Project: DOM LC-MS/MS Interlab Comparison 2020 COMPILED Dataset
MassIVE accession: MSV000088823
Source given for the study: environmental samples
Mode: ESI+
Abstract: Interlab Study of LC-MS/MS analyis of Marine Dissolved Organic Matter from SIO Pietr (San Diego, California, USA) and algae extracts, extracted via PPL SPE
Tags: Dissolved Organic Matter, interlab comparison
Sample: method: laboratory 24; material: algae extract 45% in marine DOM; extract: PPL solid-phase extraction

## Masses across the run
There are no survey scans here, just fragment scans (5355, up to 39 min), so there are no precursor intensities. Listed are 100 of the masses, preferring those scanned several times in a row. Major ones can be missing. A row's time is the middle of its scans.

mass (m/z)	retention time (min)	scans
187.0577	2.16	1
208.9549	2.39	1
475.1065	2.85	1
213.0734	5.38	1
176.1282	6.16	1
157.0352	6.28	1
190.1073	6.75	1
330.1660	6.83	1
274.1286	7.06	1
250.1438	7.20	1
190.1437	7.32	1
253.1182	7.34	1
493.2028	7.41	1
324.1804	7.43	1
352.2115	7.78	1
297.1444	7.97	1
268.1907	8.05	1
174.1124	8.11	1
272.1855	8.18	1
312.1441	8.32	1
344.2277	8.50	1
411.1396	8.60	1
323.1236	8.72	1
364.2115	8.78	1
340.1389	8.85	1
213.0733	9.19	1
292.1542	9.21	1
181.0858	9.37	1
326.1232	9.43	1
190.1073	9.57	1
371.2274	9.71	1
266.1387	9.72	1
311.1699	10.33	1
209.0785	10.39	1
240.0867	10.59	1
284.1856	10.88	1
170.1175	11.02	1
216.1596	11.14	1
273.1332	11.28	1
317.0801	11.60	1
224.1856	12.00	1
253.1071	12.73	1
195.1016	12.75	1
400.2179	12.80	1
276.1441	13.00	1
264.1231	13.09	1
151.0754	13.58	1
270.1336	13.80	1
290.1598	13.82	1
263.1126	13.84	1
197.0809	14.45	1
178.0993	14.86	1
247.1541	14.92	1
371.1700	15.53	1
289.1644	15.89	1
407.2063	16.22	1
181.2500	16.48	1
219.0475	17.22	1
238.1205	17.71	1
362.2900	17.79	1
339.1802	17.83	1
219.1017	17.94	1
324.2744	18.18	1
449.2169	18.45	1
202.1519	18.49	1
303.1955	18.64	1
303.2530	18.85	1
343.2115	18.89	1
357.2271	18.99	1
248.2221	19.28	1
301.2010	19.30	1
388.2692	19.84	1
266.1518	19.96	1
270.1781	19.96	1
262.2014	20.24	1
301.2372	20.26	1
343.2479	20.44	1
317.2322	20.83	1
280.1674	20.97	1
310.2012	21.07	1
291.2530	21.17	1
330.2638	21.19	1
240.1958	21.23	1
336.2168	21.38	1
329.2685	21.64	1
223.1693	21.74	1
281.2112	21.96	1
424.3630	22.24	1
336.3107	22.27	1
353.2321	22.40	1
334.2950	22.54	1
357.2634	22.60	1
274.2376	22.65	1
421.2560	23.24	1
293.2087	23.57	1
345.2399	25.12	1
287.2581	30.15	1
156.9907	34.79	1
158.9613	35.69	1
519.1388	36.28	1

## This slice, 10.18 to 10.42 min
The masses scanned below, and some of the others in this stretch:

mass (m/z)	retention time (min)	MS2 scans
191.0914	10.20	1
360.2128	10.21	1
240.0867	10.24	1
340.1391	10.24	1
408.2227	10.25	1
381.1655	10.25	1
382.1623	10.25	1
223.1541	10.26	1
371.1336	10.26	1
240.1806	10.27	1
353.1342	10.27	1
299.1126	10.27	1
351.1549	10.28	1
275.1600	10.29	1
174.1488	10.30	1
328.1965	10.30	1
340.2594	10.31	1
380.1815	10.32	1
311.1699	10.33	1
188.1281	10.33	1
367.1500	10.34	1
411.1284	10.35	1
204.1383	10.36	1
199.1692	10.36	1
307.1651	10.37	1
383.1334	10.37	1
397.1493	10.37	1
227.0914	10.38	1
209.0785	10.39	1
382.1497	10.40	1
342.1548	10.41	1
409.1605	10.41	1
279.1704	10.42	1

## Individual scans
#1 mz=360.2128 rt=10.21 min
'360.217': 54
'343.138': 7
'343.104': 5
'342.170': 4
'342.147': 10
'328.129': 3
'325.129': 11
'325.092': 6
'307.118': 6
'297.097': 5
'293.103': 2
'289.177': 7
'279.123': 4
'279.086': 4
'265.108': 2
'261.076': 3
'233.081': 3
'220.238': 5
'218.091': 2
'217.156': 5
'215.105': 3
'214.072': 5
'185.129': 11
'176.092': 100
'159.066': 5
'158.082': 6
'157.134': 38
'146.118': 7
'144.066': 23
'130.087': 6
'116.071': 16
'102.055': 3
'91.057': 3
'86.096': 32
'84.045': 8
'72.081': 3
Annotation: Precursor loses C8H13NO5 to 157.134. Fragments with one fitting formula: 159.066 C7H11O4+, 158.082 C7H12NO3+, 157.134 C8H17N2O+, 146.118 C7H16NO2+, 144.066 C6H10NO3+, 130.087 C6H12NO2+, 116.071 C5H10NO2+, 86.096 C5H12N+, 84.045 C4H6NO+. Possible markers: 86.096 (leucine or isoleucine immonium). Formula candidates: C16H30N3O6+, score 0.42. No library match.

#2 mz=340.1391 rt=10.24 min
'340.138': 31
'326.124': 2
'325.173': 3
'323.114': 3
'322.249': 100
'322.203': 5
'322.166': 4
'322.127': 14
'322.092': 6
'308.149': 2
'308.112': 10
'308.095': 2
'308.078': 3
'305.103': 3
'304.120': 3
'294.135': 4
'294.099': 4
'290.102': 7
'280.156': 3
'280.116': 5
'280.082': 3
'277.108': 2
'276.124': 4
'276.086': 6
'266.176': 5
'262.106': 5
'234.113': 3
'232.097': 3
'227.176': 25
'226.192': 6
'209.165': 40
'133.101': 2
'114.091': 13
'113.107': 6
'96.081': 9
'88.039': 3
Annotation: Composition C16H22NO7+; not identified further. Another ion of the same compound would help confirm this.

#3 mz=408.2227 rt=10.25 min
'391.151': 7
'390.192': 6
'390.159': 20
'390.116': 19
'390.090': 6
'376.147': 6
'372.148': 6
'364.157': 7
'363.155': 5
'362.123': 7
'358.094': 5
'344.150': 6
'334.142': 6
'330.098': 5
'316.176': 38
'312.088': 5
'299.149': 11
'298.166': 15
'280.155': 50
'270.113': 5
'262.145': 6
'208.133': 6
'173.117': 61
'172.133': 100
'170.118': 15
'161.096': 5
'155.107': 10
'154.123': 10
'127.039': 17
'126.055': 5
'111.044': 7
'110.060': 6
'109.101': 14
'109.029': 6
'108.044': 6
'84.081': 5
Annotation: Best ion formula, uncertain: C18H34NO9+. (p = 0.56).
Annotated peaks:
316.176 = C15H26NO6+ (C3H8O3 lost)
299.149 = C15H23O6+
298.166 = C15H24NO5+
280.155 = C15H22NO4+
262.145 = C15H20NO3+
208.133 = C12H18NO2+
173.117 = C9H17O3+
172.133 = C9H18NO2+
170.118 = C9H16NO2+
161.096 = C11H13O+
155.107 = C9H15O2+
154.123 = C9H16NO+
127.039 = C6H7O3+
126.055 = C6H8NO2+
111.044 = C6H7O2+
110.060 = C6H8NO+
109.101 = C8H13+
109.029 = C6H5O2+
108.044 = C6H6NO+
84.081 = C5H10N+

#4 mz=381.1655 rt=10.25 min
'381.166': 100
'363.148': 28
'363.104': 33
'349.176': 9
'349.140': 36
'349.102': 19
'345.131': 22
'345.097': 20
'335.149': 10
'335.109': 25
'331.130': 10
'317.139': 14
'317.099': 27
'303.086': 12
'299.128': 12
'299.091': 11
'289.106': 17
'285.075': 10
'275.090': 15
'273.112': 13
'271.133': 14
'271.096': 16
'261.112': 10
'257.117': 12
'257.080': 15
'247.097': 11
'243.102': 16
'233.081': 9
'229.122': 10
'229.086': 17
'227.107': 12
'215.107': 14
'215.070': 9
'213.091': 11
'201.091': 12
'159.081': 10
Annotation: Probably not a sample metabolite as such: calcium adduct ion, CaC12H32NO8Na+. (p = 0.65)

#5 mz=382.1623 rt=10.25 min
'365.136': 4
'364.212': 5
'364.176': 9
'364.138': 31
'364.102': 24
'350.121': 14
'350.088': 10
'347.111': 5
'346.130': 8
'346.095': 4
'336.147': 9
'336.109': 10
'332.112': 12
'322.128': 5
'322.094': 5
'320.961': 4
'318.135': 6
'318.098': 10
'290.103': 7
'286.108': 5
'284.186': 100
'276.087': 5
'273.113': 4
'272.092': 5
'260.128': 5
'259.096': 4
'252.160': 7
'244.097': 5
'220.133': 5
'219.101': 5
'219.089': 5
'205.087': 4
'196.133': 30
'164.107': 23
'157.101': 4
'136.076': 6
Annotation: Precursor loses H3PO4 to 284.186. Fragments with one fitting formula: 164.107 C10H14NO+, 136.076 C8H10NO+. Formula: undetermined. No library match.

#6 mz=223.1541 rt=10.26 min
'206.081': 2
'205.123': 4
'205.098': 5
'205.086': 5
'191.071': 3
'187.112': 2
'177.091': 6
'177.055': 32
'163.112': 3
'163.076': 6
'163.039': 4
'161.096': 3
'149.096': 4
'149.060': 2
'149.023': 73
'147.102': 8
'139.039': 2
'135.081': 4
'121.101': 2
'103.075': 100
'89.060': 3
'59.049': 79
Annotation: [M+H]+ of C10H22O5; a weak lead is Tetraglyme, COCCOCCOCCOCCOC or something close to it. (p = 0.66).
Annotated peaks:
147.102 = C7H15O3+ (C3H8O2 lost)
103.075 = C5H11O2+
59.049 = C3H7O+

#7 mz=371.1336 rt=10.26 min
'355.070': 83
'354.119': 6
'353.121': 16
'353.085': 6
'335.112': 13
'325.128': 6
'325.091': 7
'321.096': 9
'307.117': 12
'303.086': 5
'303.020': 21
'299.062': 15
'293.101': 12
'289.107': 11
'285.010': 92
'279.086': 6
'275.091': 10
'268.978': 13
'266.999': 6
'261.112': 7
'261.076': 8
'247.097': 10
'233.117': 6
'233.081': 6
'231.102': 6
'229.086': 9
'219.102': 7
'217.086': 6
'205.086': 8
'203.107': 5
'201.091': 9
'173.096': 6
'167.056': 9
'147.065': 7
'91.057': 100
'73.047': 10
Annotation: Reads as siloxane background ion. (p = 0.95)

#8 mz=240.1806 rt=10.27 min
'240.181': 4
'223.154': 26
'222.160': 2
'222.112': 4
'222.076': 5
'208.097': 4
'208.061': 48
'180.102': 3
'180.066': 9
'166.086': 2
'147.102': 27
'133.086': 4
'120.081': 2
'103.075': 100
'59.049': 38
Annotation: Elutes with scan 6, and the two masses fit one molecule, C10H22O5, as [M+H]+ there and [M+NH4]+ here. Tetraglyme, COCCOCCOCCOCCOC; C10H22O5, [M+NH4]+. No standard was run. (p = 0.91).
Chance of each structure for C10H22O5 [M+NH4]+:
Tetraglyme, COCCOCCOCCOCCOC 0.91
none of these 0.09
Annotated peaks:
240.181 = C10H26NO5+ (precursor)
223.154 = C10H23O5+ (NH3 lost)
147.102 = C7H15O3+ (*CCOCCOCCOC)
103.075 = C5H11O2+ (*CCOCCOC)
59.049 = C3H7O+

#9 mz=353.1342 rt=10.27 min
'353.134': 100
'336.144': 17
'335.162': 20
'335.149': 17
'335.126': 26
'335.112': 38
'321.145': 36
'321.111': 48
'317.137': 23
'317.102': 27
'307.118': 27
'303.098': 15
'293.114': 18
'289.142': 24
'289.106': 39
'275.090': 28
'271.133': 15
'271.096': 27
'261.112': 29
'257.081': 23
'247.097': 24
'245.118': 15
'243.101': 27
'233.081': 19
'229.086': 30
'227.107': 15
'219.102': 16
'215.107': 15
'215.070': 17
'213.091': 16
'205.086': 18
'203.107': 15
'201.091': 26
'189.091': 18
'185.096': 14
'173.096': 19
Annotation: Best ion formula, uncertain: C16H21N2O7+. This spectrum alone may not be enough to confirm it. (p = 0.74).
Annotated peaks:
353.134 = C16H21N2O7+ (precursor)
303.098 = C15H15N2O5+
293.114 = C14H17N2O5+ (C2H4O2 lost)
261.112 = C15H17O4+ (CH4N2O3 lost)
257.081 = C15H13O4+
247.097 = C14H15O4+
245.118 = C15H17O3+
243.101 = C15H15O3+
233.081 = C13H13O4+
229.086 = C14H13O3+
227.107 = C15H15O2+
219.102 = C13H15O3+
215.107 = C14H15O2+
215.070 = C13H11O3+
213.091 = C14H13O2+
205.086 = C12H13O3+
203.107 = C13H15O2+
201.091 = C13H13O2+
189.091 = C12H13O2+
185.096 = C13H13O+
173.096 = C12H13O+

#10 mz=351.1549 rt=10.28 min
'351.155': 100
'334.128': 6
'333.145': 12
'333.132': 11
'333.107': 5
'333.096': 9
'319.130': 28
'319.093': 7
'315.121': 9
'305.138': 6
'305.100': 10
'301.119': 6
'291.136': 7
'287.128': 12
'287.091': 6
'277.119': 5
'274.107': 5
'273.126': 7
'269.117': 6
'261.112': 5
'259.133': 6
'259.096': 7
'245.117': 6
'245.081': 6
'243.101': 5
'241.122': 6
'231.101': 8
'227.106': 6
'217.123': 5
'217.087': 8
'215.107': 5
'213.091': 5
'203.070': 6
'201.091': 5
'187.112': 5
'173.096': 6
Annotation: Best ion formula, uncertain: C17H23N2O6+. (p = 0.54).
Annotated peaks:
351.155 = C17H23N2O6+ (precursor)
334.128 = C17H20NO6+ (NH3 lost)
333.145 = C17H21N2O5+ (H2O lost)
319.130 = C16H19N2O5+ (CH4O lost)
301.119 = C16H17N2O4+
287.091 = C16H15O5+
277.119 = C14H17N2O4+ (C3H6O2 lost)
274.107 = C15H16NO4+ (C2H7NO2 lost)
261.112 = C15H17O4+ (C2H6N2O2 lost)
259.133 = C16H19O3+ (CH4N2O3 lost)
245.117 = C15H17O3+
245.081 = C14H13O4+
243.101 = C15H15O3+
241.122 = C16H17O2+
231.101 = C14H15O3+
227.106 = C15H15O2+
217.123 = C14H17O2+
217.087 = C13H13O3+
215.107 = C14H15O2+
213.091 = C14H13O2+
203.070 = C12H11O3+
201.091 = C13H13O2+
187.112 = C13H15O+
173.096 = C12H13O+

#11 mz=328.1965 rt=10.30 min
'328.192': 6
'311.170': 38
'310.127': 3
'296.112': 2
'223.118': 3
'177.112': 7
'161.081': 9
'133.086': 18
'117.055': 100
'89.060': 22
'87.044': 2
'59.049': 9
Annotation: Likely COC(=O)COCCOCCOCCOCCOCCO (C13H26O8, [M+NH4]+). (p = 0.72). Likely class: Carboxylic acids and derivatives.
Chance of each structure for C13H26O8 [M+NH4]+:
COC(=O)COCCOCCOCCOCCOCCO 0.72
none of these 0.28
Annotated peaks:
311.170 = C13H27O8+ (NH3 lost)
177.112 = C8H17O4+ (*CCOCCOCCOCCO)
161.081 = C7H13O4+
133.086 = C6H13O3+ (*CCOCCOCCO)
117.055 = C5H9O3+
89.060 = C4H9O2+ (*CCOCCO)
59.049 = C3H7O+

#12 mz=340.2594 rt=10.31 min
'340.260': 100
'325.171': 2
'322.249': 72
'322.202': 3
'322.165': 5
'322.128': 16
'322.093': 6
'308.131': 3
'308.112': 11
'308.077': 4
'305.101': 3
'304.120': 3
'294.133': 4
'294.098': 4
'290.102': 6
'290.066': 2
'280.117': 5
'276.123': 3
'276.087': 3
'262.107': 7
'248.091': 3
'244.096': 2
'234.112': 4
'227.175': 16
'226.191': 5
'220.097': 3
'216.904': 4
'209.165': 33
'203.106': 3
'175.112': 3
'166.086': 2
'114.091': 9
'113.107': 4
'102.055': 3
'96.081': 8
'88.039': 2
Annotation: Tentatively O=C1CCCCCNC(=O)CCCCCNC(=O)CCCCCN1 (C18H33N3O3, [M+H]+). (p = 0.63).
Chance of each structure:
O=C1CCCCCNC(=O)CCCCCNC(=O)CCCCCN1 as [M+H]+ 0.63
6-[6-(6-aminohexanoylamino)hexanoylamino]hexanoic acid, NCCCCCC(=O)NCCCCCC(=O)NCCCCCC(=O)O as [M+H-H2O]+ 0.03
none of these 0.34
Annotated peaks:
340.260 = C18H34N3O3+ (precursor)
322.249 = C18H32N3O2+ (H2O lost)
227.175 = C12H23N2O2+
226.191 = C12H24N3O+
209.165 = C12H21N2O+
175.112 = C12H15O+
114.091 = C6H12NO+
113.107 = C6H13N2+
96.081 = C6H10N+

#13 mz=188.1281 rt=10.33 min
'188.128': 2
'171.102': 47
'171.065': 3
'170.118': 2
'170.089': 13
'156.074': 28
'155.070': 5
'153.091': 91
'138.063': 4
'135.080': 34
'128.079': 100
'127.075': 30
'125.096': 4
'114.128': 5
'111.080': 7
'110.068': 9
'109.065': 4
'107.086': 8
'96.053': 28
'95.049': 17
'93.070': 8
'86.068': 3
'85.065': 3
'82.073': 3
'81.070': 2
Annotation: Ion C9H18NO3+, likely [M+NH4]+ of C9H14O3; structure open. (p = 0.99).
Annotated peaks:
188.128 = C9H18NO3+ (precursor)
171.102 = C9H15O3+ (NH3 lost)
153.091 = C9H13O2+ (H2O + NH3 lost)
135.080 = C9H11O+ (2 H2O + NH3 lost)
127.075 = C7H11O2+ (C2H7NO lost)
111.080 = C7H11O+ (C2H7NO2 lost)
107.086 = C8H11+
95.049 = C6H7O+
93.070 = C7H9+

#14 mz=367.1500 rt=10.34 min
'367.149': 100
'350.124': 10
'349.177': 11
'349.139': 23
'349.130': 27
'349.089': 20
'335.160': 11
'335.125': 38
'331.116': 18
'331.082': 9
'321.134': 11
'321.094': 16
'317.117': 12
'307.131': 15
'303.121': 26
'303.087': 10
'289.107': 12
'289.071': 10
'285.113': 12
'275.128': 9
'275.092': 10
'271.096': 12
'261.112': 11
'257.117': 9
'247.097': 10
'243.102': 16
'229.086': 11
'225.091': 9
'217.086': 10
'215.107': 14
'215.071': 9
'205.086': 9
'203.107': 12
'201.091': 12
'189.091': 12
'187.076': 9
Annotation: Best ion formula, uncertain: C17H23N2O7+. This spectrum alone may not be enough to confirm it. (p = 0.60).
Annotated peaks:
367.149 = C17H23N2O7+ (precursor)
350.124 = C17H20NO7+ (NH3 lost)
349.139 = C17H21N2O6+ (H2O lost)
303.087 = C16H15O6+
289.107 = C16H17O5+ (CH6N2O2 lost)
289.071 = C15H13O6+
275.128 = C16H19O4+ (CH4N2O3 lost)
275.092 = C15H15O5+ (C2H8N2O2 lost)
261.112 = C15H17O4+
257.117 = C16H17O3+
247.097 = C14H15O4+
243.102 = C15H15O3+
229.086 = C14H13O3+
225.091 = C15H13O2+
217.086 = C13H13O3+
215.107 = C14H15O2+
215.071 = C13H11O3+
205.086 = C12H13O3+
203.107 = C13H15O2+
201.091 = C13H13O2+
189.091 = C12H13O2+
187.076 = C12H11O2+

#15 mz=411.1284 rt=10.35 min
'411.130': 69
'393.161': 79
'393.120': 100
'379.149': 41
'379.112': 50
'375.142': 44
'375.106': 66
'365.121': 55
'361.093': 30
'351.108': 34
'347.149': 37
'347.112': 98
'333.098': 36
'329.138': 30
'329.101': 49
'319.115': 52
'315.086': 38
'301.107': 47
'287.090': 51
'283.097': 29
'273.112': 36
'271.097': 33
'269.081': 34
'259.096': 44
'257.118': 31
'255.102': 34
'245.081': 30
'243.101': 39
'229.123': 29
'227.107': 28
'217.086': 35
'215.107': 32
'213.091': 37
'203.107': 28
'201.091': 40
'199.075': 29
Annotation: Ion C19H23O10+, likely [M+H]+ of C19H22O10; structure open. A better scan would help confirm this. (p = 0.84).
Annotated peaks:
411.130 = C19H23O10+ (precursor)
361.093 = C18H17O8+
351.108 = C17H19O8+ (C2H4O2 lost)
347.112 = C18H19O7+ (CH2O2 + H2O lost)
315.086 = C17H15O6+
301.107 = C17H17O5+
283.097 = C17H15O4+
273.112 = C16H17O4+
271.097 = C16H15O4+
269.081 = C16H13O4+
259.096 = C15H15O4+
257.118 = C16H17O3+
255.102 = C16H15O3+
245.081 = C14H13O4+
243.101 = C15H15O3+
229.123 = C15H17O2+
227.107 = C15H15O2+
217.086 = C13H13O3+
215.107 = C14H15O2+
213.091 = C14H13O2+
203.107 = C13H15O2+
201.091 = C13H13O2+
199.075 = C13H11O2+

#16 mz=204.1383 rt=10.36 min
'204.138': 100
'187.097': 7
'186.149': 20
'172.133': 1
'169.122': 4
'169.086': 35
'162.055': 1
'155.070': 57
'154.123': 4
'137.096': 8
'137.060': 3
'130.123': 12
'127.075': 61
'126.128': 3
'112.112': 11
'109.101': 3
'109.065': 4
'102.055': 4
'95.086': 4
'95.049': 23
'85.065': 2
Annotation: Best ion formula, uncertain: C13H18NO+. Another ion of the same compound would help confirm this. Some main peaks are unassigned, so the spectrum may be mixed.

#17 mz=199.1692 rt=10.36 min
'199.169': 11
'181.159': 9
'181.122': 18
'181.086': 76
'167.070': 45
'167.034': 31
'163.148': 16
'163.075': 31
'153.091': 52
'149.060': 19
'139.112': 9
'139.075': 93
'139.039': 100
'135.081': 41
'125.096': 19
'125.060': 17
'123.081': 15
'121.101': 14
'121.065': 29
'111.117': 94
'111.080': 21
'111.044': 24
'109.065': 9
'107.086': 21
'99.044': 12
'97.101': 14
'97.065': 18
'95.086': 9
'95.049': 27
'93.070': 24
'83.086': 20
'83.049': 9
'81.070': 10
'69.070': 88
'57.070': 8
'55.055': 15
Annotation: Ion C12H23O2+, likely [M+H]+ of C12H22O2; structure open. Some main peaks are unassigned, so the spectrum may be mixed.

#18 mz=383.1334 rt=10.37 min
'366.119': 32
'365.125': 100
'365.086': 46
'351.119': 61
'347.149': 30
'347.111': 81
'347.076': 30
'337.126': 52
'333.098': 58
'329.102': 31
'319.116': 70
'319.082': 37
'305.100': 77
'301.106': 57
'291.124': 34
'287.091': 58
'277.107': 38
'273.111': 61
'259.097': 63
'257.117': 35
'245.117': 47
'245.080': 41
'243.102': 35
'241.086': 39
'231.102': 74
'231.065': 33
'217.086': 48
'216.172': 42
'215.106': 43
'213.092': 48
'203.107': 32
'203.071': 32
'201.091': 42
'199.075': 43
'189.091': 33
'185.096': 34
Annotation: Ion C18H23O9+, likely [M+H]+ of C18H22O9; structure open. (p = 0.83).
Annotated peaks:
333.098 = C17H17O7+
329.102 = C18H17O6+ (3 H2O lost)
319.082 = C16H15O7+
301.106 = C17H17O5+
291.124 = C16H19O5+ (C2H4O4 lost)
287.091 = C16H15O5+
277.107 = C15H17O5+
259.097 = C15H15O4+
257.117 = C16H17O3+
245.117 = C15H17O3+
245.080 = C14H13O4+
243.102 = C15H15O3+
241.086 = C15H13O3+
231.102 = C14H15O3+
231.065 = C13H11O4+
217.086 = C13H13O3+
215.106 = C14H15O2+
213.092 = C14H13O2+
203.107 = C13H15O2+
203.071 = C12H11O3+
201.091 = C13H13O2+
199.075 = C13H11O2+
189.091 = C12H13O2+
185.096 = C13H13O+

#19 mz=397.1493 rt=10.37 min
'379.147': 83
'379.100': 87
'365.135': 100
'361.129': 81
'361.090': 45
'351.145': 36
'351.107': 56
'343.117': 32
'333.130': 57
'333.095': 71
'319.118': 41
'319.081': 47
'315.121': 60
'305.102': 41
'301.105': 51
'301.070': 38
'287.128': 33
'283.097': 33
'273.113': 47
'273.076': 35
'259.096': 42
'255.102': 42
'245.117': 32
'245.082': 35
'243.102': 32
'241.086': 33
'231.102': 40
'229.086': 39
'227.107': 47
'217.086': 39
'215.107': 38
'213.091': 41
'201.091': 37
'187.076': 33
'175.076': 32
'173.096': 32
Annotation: Ion C19H25O9+, likely [M+H]+ of C19H24O9; structure open. (p = 0.97).
Annotated peaks:
361.129 = C19H21O7+ (2 H2O lost)
351.145 = C18H23O7+ (CH2O2 lost)
351.107 = C17H19O8+ (C2H6O lost)
343.117 = C19H19O6+ (3 H2O lost)
319.118 = C17H19O6+ (C2H6O3 lost)
319.081 = C16H15O7+
305.102 = C16H17O6+ (C3H8O3 lost)
301.070 = C16H13O6+
287.128 = C17H19O4+
283.097 = C17H15O4+
273.113 = C16H17O4+
259.096 = C15H15O4+
255.102 = C16H15O3+
245.117 = C15H17O3+
245.082 = C14H13O4+
243.102 = C15H15O3+
231.102 = C14H15O3+
229.086 = C14H13O3+
227.107 = C15H15O2+
217.086 = C13H13O3+
215.107 = C14H15O2+
213.091 = C14H13O2+
201.091 = C13H13O2+
187.076 = C12H11O2+
175.076 = C11H11O2+
173.096 = C12H13O+

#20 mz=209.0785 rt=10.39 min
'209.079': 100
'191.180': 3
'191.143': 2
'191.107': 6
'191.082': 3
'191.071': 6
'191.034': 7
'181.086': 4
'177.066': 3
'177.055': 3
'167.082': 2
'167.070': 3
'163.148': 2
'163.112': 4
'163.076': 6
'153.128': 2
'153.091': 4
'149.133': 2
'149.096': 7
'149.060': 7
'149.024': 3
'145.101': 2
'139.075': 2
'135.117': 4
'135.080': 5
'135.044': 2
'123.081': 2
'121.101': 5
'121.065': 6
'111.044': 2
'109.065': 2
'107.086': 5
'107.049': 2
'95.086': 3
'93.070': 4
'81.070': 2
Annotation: Best ion formula, uncertain: C9H14NaO4+.

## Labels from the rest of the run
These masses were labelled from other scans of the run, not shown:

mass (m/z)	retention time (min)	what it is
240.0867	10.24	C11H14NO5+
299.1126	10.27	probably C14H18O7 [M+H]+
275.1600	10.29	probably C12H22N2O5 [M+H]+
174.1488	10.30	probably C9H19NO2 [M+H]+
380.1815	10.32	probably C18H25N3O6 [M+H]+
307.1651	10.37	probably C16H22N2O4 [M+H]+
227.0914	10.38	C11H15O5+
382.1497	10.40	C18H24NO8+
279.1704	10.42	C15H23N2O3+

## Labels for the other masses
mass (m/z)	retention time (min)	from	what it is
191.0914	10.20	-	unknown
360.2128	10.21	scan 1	unknown
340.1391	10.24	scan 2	probably C16H22NO7+
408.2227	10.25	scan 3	tentatively C18H34NO9+
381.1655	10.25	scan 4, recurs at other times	probably a calcium adduct ion (perhaps background, or a peak's tail)
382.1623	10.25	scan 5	unknown
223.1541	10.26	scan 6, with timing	probably [M+H]+ of the molecule that gives 240.1806 (Tetraglyme), usually a lab contaminant
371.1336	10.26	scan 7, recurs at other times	probably a siloxane background ion (perhaps background, or a peak's tail)
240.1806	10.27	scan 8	Tetraglyme, C10H22O5 [M+NH4]+, usually a lab contaminant
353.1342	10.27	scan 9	tentatively C16H21N2O7+
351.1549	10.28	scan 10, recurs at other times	tentatively C17H23N2O6+ (perhaps background, or a peak's tail)
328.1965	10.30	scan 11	likely COC(=O)COCCOCCOCCOCCOCCO, C13H26O8 [M+NH4]+, usually a lab contaminant
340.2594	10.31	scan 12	tentatively O=C1CCCCCNC(=O)CCCCCNC(=O)CCCCCN1, C18H33N3O3 [M+H]+, usually a lab contaminant
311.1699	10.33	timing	probably [M+H]+ of the molecule that gives 328.1965 (likely COC(=O)COCCOCCOCCOCCOCCO), usually a lab contaminant
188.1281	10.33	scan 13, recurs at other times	probably C9H14O3 [M+NH4]+ (perhaps background, or a peak's tail)
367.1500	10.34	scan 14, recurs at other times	tentatively C17H23N2O7+ (perhaps background, or a peak's tail)
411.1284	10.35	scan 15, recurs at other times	probably C19H22O10 [M+H]+ (perhaps background, or a peak's tail)
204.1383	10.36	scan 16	tentatively C13H18NO+ (the spectrum may be mixed)
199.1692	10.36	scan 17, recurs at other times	probably C12H22O2 [M+H]+ (the spectrum may be mixed) (perhaps background, or a peak's tail)
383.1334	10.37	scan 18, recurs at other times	probably C18H22O9 [M+H]+ (perhaps background, or a peak's tail)
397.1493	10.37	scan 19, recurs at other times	probably C19H24O9 [M+H]+ (perhaps background, or a peak's tail)
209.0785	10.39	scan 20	tentatively C9H14NaO4+
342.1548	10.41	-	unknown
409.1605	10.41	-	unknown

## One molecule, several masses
- At 10.27 min, 2 masses probably come from one molecule, Tetraglyme (C10H22O5), usually a lab contaminant: 240.1806 [M+NH4]+ and 223.1541 [M+H]+.
- At 10.30 min, 2 masses probably come from one molecule, likely COC(=O)COCCOCCOCCOCCOCCO (C13H26O8), usually a lab contaminant: 328.1965 [M+NH4]+ and 311.1699 [M+H]+.